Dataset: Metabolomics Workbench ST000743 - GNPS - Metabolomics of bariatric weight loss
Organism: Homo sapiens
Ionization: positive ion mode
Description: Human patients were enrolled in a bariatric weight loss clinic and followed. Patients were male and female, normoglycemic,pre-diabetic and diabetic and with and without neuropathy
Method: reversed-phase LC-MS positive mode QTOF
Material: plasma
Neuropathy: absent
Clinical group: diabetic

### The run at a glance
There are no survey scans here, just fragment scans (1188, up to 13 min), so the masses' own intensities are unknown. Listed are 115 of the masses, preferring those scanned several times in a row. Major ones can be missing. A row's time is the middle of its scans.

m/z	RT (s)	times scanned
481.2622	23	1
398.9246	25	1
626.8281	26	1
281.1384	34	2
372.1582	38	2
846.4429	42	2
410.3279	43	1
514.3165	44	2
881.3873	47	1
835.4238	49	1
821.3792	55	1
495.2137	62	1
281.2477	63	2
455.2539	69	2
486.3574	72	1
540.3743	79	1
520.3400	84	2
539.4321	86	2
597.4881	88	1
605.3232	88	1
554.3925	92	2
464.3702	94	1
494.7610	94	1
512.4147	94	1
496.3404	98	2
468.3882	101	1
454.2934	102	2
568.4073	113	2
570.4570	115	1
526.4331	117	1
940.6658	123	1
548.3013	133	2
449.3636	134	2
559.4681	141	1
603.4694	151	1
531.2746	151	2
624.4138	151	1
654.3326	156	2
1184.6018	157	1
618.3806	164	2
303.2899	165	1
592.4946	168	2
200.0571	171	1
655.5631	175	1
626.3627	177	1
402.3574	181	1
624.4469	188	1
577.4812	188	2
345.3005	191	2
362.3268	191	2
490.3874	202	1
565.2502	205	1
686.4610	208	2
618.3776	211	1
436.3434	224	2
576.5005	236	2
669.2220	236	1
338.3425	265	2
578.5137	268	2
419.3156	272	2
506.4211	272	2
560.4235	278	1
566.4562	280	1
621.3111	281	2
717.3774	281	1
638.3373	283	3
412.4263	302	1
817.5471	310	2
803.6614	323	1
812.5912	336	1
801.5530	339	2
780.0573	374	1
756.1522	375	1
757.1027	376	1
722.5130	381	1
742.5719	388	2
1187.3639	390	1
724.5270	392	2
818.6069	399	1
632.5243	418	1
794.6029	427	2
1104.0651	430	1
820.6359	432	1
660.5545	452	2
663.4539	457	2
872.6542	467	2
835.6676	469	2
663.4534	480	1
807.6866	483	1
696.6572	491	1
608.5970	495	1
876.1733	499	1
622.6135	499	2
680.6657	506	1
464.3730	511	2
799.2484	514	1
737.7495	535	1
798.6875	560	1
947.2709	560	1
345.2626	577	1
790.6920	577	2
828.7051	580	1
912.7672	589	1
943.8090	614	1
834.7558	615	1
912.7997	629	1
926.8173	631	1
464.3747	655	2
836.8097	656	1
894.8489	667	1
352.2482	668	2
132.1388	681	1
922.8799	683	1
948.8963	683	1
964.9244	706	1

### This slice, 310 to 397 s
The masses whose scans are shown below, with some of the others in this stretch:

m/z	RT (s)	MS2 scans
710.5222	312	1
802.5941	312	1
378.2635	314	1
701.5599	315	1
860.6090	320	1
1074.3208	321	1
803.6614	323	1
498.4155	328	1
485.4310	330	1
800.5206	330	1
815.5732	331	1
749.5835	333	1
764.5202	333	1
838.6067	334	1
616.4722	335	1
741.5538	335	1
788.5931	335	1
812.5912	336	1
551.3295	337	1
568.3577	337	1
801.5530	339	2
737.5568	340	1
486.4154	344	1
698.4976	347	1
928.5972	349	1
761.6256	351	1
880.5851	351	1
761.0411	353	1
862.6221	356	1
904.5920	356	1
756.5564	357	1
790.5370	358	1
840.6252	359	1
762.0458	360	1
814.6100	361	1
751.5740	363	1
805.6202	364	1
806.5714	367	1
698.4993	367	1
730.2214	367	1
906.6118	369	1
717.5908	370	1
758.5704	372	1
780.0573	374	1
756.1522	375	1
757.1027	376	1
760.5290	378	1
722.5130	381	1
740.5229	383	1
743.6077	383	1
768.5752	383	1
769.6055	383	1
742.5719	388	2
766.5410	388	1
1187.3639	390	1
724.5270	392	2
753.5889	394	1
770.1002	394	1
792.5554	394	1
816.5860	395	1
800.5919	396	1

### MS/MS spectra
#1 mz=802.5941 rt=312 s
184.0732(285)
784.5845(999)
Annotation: Ion C44H85NO9P+, likely [M+H]+ of C44H84NO9P; structure open.
Peak assignments:
  m/z 184.0732 C5H15NO4P+
  m/z 784.5845 C44H83NO8P+ (loss of H2O)

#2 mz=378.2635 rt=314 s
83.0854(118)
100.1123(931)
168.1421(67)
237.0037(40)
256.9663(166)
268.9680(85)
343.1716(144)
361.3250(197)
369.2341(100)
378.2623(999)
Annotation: Ion C22H36NO4+, likely [M+H]+ of C22H35NO4; structure open. Likely class: Benzene and substituted derivatives. This scan alone may not settle the call.
Structure candidates for C22H35NO4 [M+H]+, most likely first:
  14% CCCCCCCCOC(=O)c1ccccc1C(=O)OCCN(CC)CC
  86% none of these
Peak assignments:
  m/z 83.0854 C6H11+
  m/z 100.1123 C6H14N+
  m/z 378.2623 precursor

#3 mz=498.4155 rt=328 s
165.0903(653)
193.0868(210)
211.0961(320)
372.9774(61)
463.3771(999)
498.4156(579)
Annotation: Ion C29H56NO5+, likely [M+NH4]+ of C29H52O5; structure open.
Peak assignments:
  m/z 165.0903 C10H13O2+
  m/z 193.0868 C11H13O3+
  m/z 211.0961 C11H15O4+
  m/z 463.3771 C29H51O4+ (loss of H2O + NH3)
  m/z 498.4156 precursor

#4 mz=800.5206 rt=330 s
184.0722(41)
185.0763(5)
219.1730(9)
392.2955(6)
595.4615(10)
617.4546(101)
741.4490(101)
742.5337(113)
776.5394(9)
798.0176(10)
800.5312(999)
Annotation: Tentative composition C44H76NNaO8P+.
Peak assignments:
  m/z 219.1730 C13H24NaO+
  m/z 392.2955 C27H38NO+
  m/z 741.4490 C41H67NaO8P+ (loss of C3H9N)

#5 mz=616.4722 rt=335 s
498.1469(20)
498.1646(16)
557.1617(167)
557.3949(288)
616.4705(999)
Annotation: Probably LPC O-24:0, C32H68NO6P, as [M+Na]+.
Peak assignments:
  m/z 557.3949 C29H59NaO6P+ (loss of C3H9N)
  m/z 616.4705 precursor

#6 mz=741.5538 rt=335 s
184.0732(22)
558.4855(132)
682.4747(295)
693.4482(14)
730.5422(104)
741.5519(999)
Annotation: Ion C39H79N2NaO7P+, likely [M+Na]+ of C39H79N2O7P; structure open. Likely class: Sphingolipids.
Peak assignments:
  m/z 682.4747 C36H70NNaO7P+ (loss of C3H9N)
  m/z 741.5519 precursor

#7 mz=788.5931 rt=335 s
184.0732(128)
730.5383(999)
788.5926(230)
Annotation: Tentative composition C42H83N3O8P+.
Structure candidates for C42H82N3O8P [M+H]+, most likely first:
  14% CCCCCCCCCCCCCCCC(=O)OCC(COP(=O)([O-])OCC[N+](C)(C)C)OC(=O)CCCCCCCCCCCCC1(CCCC)N=N1
  5% CCCCCCCCCCCCCCCCCC(=O)OCC(COP(=O)([O-])OCC[N+](C)(C)C)OC(=O)CCCCCCCCCCC1(CCCC)N=N1
  3% CCCCCCCCCCCCCCCCCC(=O)OCC(COP(=O)([O-])OCC[N+](C)(C)C)OC(=O)CCCCC1(CCCCCCCCCC)N=N1
  78% none of these
Peak assignments:
  m/z 184.0732 C5H15NO4P+
  m/z 730.5383 C40H77NO8P+ (loss of C2H6N2)
  m/z 788.5926 precursor

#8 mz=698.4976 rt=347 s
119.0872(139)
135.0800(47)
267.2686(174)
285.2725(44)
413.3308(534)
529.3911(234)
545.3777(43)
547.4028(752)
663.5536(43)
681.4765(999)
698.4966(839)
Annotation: Tentative composition C42H68NO7+.
Peak assignments:
  m/z 135.0800 C9H11O+
  m/z 267.2686 C18H35O+
  m/z 413.3308 C27H43NO2+•
  m/z 529.3911 C33H53O5+ (loss of C9H15NO2)
  m/z 547.4028 C36H53NO3+•
  m/z 681.4765 C42H65O7+ (loss of NH3)
  m/z 698.4966 precursor

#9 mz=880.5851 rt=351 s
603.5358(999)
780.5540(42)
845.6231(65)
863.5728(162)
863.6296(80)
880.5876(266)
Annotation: Probably PI 36:2, C45H83O13P, as [M+NH4]+.
Peak assignments:
  m/z 603.5358 C39H71O4+
  m/z 780.5540 C44H79NO8P+
  m/z 880.5876 precursor

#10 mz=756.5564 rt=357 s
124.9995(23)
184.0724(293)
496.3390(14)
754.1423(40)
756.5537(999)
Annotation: PC 34:3, C42H78NO8P, [M+H]+; phosphatidylcholine by its class-specific fragments. Only the total of carbons and double bonds is known.
Peak assignments:
  m/z 124.9995 C2H6O4P+
  m/z 184.0724 C5H15NO4P+
  m/z 496.3390 C24H51NO7P+
  m/z 756.5537 precursor

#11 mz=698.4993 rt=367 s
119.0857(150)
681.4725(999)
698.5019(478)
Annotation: Tentative composition C42H68NO7+.
Peak assignments:
  m/z 119.0857 C9H11+
  m/z 681.4725 C42H65O7+ (loss of NH3)
  m/z 698.5019 precursor

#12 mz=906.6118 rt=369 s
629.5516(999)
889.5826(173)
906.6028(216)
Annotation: A weak lead: PI 38:3, C47H85O13P, [M+NH4]+.
Peak assignments:
  m/z 629.5516 C41H73O4+
  m/z 889.5826 C47H86O13P+ (loss of NH3)
  m/z 906.6028 precursor

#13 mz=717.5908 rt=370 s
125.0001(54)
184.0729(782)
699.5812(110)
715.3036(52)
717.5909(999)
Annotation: Level 3: SM 35:1;O2 | C40H81N2O6P | [M+H]+.
Peak assignments:
  m/z 125.0001 C2H6O4P+
  m/z 184.0729 C5H15NO4P+
  m/z 699.5812 C40H80N2O5P+ (loss of H2O)
  m/z 717.5909 precursor

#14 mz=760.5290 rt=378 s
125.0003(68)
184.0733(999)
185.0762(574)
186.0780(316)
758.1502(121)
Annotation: [M+H]+ of PC O-36:8, C44H74NO7P (rule-based lipid annotation).
Peak assignments:
  m/z 125.0003 C2H6O4P+
  m/z 184.0733 C5H15NO4P+

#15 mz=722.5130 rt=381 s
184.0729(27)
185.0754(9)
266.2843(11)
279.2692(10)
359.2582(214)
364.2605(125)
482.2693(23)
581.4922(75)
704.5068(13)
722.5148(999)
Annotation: Ion formula C41H73NO7P+; adduct and structure open. Likely class: Glycerophospholipids.
Peak assignments:
  m/z 184.0729 C5H15NO4P+
  m/z 266.2843 C18H36N+
  m/z 279.2692 C19H35O+
  m/z 359.2582 C23H35O3+
  m/z 364.2605 C18H39NO4P+
  m/z 482.2693 C25H41NO6P+
  m/z 581.4922 C39H65O3+ (loss of C2H8NO4P)
  m/z 722.5148 precursor

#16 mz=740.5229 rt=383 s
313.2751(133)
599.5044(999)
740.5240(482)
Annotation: Ion formula C41H75NO8P+; adduct and structure open. Likely class: Glycerophospholipids.
Peak assignments:
  m/z 313.2751 C19H37O3+
  m/z 599.5044 C39H67O4+ (loss of C2H8NO4P)
  m/z 740.5240 precursor

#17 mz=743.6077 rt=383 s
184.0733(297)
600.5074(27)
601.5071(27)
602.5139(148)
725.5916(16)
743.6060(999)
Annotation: Level 3: SM 37:2;O2 | C42H83N2O6P | [M+H]+.
Peak assignments:
  m/z 184.0733 C5H15NO4P+
  m/z 601.5071 C34H70N2O4P+ (loss of C8H14O2)
  m/z 725.5916 C42H82N2O5P+ (loss of H2O)
  m/z 743.6060 precursor

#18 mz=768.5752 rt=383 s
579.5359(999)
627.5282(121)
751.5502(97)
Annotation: Fragments are those of a phosphatidylglycerol (or its isomer BMP). Mass fits PG 34:0, C40H79O10P, as [M+NH4]+. Sum composition; the individual chains are not resolved.
Peak assignments:
  m/z 579.5359 C37H71O4+
  m/z 751.5502 C40H80O10P+ (loss of NH3)

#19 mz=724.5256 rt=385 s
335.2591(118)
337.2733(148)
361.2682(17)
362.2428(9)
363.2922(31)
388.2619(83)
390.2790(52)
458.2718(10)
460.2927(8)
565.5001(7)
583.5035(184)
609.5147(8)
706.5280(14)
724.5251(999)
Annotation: Ion C41H75NO7P+, likely [M+H]+ of C41H74NO7P; structure open. Likely class: Glycerophospholipids.
Peak assignments:
  m/z 335.2591 C21H35O3+
  m/z 337.2733 C21H37O3+
  m/z 363.2922 C26H37N+•
  m/z 565.5001 C39H65O2+
  m/z 724.5251 precursor

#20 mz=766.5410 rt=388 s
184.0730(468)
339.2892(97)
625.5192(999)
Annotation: Ion formula C43H77NO8P+; adduct and structure open.
Peak assignments:
  m/z 184.0730 C5H15NO4P+
  m/z 339.2892 C21H39O3+
  m/z 625.5192 C41H69O4+ (loss of C2H8NO4P)

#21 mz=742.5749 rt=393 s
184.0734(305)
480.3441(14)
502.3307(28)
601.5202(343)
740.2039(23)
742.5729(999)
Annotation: ether phosphatidylcholine; PC O-34:3; C42H80NO7P; [M+H]+. Only the total of carbons and double bonds is known.
Peak assignments:
  m/z 184.0734 C5H15NO4P+
  m/z 480.3441 C24H51NO6P+
  m/z 502.3307 C26H49NO6P+
  m/z 601.5202 C39H69O4+
  m/z 742.5729 precursor

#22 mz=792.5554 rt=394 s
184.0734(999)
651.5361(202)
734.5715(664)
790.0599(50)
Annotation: Ion formula C45H79NO8P+; adduct and structure open.
Peak assignments:
  m/z 184.0734 C5H15NO4P+
  m/z 651.5361 C43H71O4+ (loss of C2H8NO4P)

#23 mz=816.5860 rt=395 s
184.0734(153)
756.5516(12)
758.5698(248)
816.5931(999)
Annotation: Level 3: PC O-40:8 | C48H82NO7P | [M+H]+.
Peak assignments:
  m/z 184.0734 C5H15NO4P+
  m/z 816.5931 precursor

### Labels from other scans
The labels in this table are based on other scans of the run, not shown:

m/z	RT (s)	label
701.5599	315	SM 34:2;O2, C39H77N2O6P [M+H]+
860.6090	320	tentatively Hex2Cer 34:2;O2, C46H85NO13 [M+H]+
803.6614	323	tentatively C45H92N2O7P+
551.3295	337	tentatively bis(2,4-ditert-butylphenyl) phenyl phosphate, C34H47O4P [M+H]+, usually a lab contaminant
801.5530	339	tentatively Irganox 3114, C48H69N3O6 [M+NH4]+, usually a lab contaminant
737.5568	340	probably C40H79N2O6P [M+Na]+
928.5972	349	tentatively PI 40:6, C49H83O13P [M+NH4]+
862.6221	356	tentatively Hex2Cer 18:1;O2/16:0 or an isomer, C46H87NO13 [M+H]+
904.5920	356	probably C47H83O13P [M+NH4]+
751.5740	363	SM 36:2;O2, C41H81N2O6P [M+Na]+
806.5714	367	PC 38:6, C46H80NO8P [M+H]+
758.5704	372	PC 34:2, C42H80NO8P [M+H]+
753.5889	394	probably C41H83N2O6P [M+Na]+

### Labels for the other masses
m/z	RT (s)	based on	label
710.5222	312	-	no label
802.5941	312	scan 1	probably C44H84NO9P [M+H]+
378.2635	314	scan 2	probably C22H35NO4 [M+H]+
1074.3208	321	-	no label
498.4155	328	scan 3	probably C29H52O5 [M+NH4]+
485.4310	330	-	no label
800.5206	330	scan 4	tentatively C44H76NNaO8P+
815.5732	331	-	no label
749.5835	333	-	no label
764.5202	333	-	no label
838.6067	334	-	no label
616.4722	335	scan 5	likely LPC O-24:0, C32H68NO6P [M+Na]+
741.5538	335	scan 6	probably C39H79N2O7P [M+Na]+
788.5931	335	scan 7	tentatively C42H83N3O8P+
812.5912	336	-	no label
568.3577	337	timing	probably [M+NH4]+ of the molecule that gives 551.3295 (tentatively bis(2,4-ditert-butylphenyl) phenyl phosphate), usually a lab contaminant
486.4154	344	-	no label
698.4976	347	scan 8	tentatively C42H68NO7+
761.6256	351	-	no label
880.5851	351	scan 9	likely PI 36:2, C45H83O13P [M+NH4]+
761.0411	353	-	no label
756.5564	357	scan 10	PC 34:3, C42H78NO8P [M+H]+
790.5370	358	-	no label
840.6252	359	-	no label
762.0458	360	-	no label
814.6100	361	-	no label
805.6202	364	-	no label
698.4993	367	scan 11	tentatively C42H68NO7+
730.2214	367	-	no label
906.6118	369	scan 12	tentatively PI 38:3, C47H85O13P [M+NH4]+
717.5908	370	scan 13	SM 35:1;O2, C40H81N2O6P [M+H]+
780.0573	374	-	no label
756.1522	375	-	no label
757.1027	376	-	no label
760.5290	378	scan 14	PC O-36:8, C44H74NO7P [M+H]+
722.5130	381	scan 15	C41H73NO7P+
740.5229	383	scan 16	C41H75NO8P+
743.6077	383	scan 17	SM 37:2;O2, C42H83N2O6P [M+H]+
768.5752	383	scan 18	PG 34:0 or its isomer BMP, C40H79O10P [M+NH4]+
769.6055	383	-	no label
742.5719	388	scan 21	PC O-34:3, C42H80NO7P [M+H]+
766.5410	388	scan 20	C43H77NO8P+
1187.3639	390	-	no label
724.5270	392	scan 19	probably C41H74NO7P [M+H]+
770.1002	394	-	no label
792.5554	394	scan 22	C45H79NO8P+
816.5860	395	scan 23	PC O-40:8, C48H82NO7P [M+H]+
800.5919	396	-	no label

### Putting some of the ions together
- At 337 s, 2 masses probably come from one molecule, tentatively bis(2,4-ditert-butylphenyl) phenyl phosphate (C34H47O4P), usually a lab contaminant: 551.3295 [M+H]+ and 568.3577 [M+NH4]+.